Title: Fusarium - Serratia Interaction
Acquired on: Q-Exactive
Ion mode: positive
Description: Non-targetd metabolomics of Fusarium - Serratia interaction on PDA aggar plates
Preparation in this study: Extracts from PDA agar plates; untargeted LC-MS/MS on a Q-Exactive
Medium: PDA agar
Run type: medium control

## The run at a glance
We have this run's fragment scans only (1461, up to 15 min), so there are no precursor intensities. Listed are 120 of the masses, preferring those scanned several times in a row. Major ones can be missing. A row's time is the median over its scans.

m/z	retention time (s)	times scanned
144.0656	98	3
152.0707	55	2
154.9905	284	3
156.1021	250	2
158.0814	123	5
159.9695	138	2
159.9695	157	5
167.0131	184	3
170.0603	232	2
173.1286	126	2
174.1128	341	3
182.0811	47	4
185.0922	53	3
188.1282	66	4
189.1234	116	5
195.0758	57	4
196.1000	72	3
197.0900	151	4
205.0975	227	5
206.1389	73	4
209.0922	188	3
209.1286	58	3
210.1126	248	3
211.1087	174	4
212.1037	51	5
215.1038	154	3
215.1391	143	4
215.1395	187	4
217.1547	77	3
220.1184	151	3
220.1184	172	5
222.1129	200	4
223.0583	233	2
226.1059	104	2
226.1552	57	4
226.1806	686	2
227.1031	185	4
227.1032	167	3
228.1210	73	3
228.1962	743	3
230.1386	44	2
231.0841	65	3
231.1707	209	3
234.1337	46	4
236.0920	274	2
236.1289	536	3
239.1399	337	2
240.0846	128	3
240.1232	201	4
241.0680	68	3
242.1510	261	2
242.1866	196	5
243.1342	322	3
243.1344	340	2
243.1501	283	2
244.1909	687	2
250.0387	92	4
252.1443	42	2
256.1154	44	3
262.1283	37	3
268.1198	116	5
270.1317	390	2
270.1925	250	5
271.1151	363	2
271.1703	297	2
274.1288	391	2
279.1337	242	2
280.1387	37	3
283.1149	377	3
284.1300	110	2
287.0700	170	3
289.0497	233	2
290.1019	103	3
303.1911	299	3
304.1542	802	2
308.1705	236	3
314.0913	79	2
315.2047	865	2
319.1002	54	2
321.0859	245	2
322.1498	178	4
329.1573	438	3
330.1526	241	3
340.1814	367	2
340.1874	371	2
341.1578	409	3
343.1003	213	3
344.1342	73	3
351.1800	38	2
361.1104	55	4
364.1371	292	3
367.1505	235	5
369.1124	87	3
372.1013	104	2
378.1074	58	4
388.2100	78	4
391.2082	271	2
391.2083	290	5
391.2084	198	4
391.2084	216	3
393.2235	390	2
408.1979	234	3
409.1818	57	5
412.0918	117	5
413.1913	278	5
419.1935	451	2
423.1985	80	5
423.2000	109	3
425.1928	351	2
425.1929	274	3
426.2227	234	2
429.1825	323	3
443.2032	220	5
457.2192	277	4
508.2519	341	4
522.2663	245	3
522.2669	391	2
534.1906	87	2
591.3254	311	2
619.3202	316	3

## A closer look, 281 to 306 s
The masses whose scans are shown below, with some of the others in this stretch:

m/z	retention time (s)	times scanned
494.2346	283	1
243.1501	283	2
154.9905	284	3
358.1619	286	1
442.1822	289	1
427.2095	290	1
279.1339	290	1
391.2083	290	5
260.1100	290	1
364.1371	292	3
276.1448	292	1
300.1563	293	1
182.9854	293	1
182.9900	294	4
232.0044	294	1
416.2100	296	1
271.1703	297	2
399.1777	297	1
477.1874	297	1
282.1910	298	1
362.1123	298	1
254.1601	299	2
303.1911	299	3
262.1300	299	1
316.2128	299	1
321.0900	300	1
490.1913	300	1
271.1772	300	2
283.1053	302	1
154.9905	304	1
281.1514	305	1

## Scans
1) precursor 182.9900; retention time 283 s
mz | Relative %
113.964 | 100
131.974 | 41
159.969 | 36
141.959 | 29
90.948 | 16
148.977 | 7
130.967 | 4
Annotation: Likely inorganic or metal-containing ion.

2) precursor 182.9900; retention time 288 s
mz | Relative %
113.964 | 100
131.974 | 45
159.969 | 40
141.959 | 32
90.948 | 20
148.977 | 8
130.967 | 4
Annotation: Likely inorganic or metal-containing ion.

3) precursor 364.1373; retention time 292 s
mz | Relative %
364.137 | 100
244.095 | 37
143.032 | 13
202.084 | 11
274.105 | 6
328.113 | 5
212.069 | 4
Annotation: C16H23NNaO7+; most likely C16H23NO7 as [M+Na]+. No structure assigned.
Peaks: 143.032: C4H8NaO4+; 202.084: C10H13NNaO2+; 212.069: C11H11NNaO2+; 244.095: C12H15NNaO3+; 274.105: C13H17NNaO4+ (loss of C3H6O3); 364.137: C16H23NNaO7+ precursor

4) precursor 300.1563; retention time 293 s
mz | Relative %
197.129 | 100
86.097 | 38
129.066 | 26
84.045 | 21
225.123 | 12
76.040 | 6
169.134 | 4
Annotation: C13H22N3O5+; most likely C13H21N3O5 as [M+H]+. No structure assigned.
Peaks: 76.040: C2H6NO2+; 84.045: C4H6NO+; 86.097: C5H12N+; 129.066: C5H9N2O2+; 169.134: C9H17N2O+; 197.129: C10H17N2O2+; 225.123: C11H17N2O3+ (loss of C2H5NO2)

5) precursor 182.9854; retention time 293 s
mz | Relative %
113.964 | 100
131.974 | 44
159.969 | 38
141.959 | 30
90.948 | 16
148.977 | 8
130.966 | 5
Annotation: Likely inorganic or metal-containing ion.

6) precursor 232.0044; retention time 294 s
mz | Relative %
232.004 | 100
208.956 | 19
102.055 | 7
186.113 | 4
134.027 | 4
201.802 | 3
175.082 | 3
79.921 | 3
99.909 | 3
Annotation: Neutral losses: H3PO4 to 134.027.

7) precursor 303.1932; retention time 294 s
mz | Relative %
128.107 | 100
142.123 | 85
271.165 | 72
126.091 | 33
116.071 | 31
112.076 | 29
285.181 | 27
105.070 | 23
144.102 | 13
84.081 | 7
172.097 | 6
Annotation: C14H27N2O5+; most likely C14H26N2O5 as [M+H]+. No structure assigned.
Peaks: 84.081: C5H10N+; 105.070: C8H9+; 112.076: C6H10NO+; 116.071: C5H10NO2+; 126.091: C7H12NO+; 128.107: C7H14NO+; 142.123: C8H16NO+; 144.102: C7H14NO2+; 172.097: C8H14NO3+; 271.165: C13H23N2O4+ (loss of CH4O); 285.181: C14H25N2O4+ (loss of H2O)

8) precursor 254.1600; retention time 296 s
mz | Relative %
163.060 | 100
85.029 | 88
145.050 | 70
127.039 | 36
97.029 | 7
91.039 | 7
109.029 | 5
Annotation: C10H24NO6+; most likely C10H20O6 as [M+NH4]+. No structure assigned. Some main peaks are unassigned, so the spectrum may be mixed.

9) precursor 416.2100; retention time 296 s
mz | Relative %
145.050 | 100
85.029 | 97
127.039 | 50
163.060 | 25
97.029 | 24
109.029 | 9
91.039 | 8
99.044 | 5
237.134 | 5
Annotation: Ion formula C16H34NO11+; adduct and structure open.
Peaks: 85.029: C4H5O2+; 91.039: C3H7O3+; 97.029: C5H5O2+; 99.044: C5H7O2+; 109.029: C6H5O2+; 127.039: C6H7O3+; 145.050: C6H9O4+; 163.060: C6H11O5+; 237.134: C10H21O6+

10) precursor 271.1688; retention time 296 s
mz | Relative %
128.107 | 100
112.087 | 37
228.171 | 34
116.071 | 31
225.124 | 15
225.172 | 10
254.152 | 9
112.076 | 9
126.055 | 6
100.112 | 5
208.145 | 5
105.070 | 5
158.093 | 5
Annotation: Fragments with one fitting formula: 100.112 C6H14N+.

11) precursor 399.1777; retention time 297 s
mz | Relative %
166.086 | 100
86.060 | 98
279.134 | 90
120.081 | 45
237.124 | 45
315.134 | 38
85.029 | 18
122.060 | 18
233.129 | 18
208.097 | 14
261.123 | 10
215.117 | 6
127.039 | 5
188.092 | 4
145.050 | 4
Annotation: Neutral losses: C6H10O5 to 237.124. Fragments with one fitting formula: 120.081 C8H10N+, 86.060 C4H8NO+, 85.029 C4H5O2+. Ranked ion formulas (unconfirmed): C18H27N2O8+ 0.17.

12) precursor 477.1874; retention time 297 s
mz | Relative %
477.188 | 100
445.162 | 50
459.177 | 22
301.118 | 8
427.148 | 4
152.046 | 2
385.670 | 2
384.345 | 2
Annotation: Neutral losses: H2O to 459.177, CH4O to 445.162. Ranked ion formulas (unconfirmed): C23H29N2O9+ 0.57. The first would be C23H28N2O9 as [M+H]+. Under C23H29N2O9+: fragment formulas: 459.177 C23H27N2O8+, 445.162 C22H25N2O8+, 427.148 C22H23N2O7+, 301.118 C16H17N2O4+.

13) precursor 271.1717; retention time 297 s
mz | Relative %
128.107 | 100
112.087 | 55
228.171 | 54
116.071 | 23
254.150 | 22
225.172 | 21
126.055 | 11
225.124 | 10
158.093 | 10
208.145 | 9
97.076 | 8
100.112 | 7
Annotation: Unknown.

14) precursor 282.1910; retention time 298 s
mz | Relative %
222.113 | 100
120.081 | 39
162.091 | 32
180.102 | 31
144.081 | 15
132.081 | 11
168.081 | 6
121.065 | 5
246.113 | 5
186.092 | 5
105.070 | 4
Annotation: Ion formula probably C12H28NO6+. The call may need more than this one scan.

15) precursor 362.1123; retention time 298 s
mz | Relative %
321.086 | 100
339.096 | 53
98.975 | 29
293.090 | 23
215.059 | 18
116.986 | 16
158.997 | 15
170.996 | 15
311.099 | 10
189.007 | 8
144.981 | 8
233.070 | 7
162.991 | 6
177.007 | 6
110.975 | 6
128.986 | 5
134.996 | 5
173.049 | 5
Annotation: Likely metal adduct ion.

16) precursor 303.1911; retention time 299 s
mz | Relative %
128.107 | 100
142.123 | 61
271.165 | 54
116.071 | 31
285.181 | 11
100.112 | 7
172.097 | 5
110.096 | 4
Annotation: C14H27N2O5+; most likely C14H26N2O5 as [M+H]+. No structure assigned.
Peaks: 100.112: C6H14N+; 110.096: C7H12N+; 116.071: C5H10NO2+; 128.107: C7H14NO+; 142.123: C8H16NO+; 172.097: C8H14NO3+; 271.165: C13H23N2O4+ (loss of CH4O); 285.181: C14H25N2O4+ (loss of H2O)

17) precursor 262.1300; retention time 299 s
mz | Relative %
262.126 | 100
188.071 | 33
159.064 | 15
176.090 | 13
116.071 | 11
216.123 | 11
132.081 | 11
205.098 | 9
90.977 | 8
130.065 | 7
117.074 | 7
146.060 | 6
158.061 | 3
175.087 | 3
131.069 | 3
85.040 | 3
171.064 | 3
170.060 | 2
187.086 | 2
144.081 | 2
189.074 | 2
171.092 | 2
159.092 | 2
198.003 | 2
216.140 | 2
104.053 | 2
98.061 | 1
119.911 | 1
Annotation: Ion formula probably C11H20NO6+. The call may need more than this one scan.

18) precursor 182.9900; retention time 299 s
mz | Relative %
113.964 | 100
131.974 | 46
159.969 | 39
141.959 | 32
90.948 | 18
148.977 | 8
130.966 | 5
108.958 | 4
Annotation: Likely inorganic or metal-containing ion.

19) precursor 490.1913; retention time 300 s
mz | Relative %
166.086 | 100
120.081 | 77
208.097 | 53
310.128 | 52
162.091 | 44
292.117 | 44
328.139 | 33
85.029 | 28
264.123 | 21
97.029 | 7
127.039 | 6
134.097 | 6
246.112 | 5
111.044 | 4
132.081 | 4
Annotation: C21H32NO12+; most likely C21H31NO12 as [M+H]+. No structure assigned. Class: Carboxylic acids and derivatives.
Candidates for C21H31NO12 [M+H]+, with the chance of each: O=C(O)C(Cc1ccccc1)NCC1(O)OCC(O)C(OC2OC(CO)C(O)C(O)C2O)C1O, p=0.09; O=C(O)C(Cc1ccccc1)NC1OC(CO)C(OC2OC(CO)C(O)C(O)C2O)C(O)C1O, p=0.03; not listed, p=0.88
Peaks: 85.029: C4H5O2+; 97.029: C5H5O2+; 111.044: C6H7O2+; 120.081: C8H10N+; 127.039: C6H7O3+; 132.081: C9H10N+; 134.097: C9H12N+; 162.091: C10H12NO+; 166.086: C9H12NO2+; 208.097: C11H14NO3+; 246.112: C14H16NO3+; 264.123: C14H18NO4+; 292.117: C15H18NO5+; 310.128: C15H20NO6+; 328.139: C15H22NO7+

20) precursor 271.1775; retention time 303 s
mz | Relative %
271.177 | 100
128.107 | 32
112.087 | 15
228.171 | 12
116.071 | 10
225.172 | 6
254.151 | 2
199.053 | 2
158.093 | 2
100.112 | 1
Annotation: C12H23N4O3+; most likely C12H22N4O3 as [M+H]+. No structure assigned. Class: Carboxylic acids and derivatives.
Peaks: 100.112: C6H14N+; 112.087: C5H10N3+; 116.071: C5H10NO2+; 128.107: C7H14NO+; 158.093: C6H12N3O2+; 225.172: C11H21N4O+ (loss of CH2O2); 228.171: C11H22N3O2+ (loss of HNCO); 254.151: C12H20N3O3+ (loss of NH3); 271.177: C12H23N4O3+ precursor

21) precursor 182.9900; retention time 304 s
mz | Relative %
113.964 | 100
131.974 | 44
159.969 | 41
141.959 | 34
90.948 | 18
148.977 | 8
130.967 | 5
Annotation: Likely inorganic or metal-containing ion.

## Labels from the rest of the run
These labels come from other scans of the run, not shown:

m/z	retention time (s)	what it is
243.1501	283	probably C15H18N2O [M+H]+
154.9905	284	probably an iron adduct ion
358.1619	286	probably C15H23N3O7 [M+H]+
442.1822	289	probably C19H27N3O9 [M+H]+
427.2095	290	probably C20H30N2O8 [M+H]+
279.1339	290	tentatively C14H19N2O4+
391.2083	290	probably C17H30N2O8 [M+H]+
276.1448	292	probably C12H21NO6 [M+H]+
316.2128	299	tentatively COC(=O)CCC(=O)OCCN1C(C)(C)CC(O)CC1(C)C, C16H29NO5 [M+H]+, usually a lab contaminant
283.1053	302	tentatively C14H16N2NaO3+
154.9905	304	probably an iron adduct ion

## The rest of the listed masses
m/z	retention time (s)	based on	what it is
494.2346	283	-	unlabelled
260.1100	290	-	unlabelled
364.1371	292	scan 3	probably C16H23NO7 [M+Na]+
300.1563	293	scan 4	probably C13H21N3O5 [M+H]+
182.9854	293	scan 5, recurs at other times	probably an inorganic or metal-containing ion (perhaps background, or a peak's tail)
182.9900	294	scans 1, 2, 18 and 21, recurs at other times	probably an inorganic or metal-containing ion (perhaps background, or a peak's tail)
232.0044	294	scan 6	unlabelled
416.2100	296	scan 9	C16H34NO11+
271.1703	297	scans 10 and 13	unlabelled
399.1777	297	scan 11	unlabelled
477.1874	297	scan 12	unlabelled
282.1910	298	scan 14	tentatively C12H28NO6+
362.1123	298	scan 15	probably a metal adduct ion
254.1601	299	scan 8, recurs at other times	probably C10H20O6 [M+NH4]+ (the spectrum may be mixed) (perhaps background, or a peak's tail)
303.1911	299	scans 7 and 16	probably C14H26N2O5 [M+H]+
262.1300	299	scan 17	tentatively C11H20NO6+
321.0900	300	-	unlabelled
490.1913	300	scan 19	probably C21H31NO12 [M+H]+
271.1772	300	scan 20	probably C12H22N4O3 [M+H]+
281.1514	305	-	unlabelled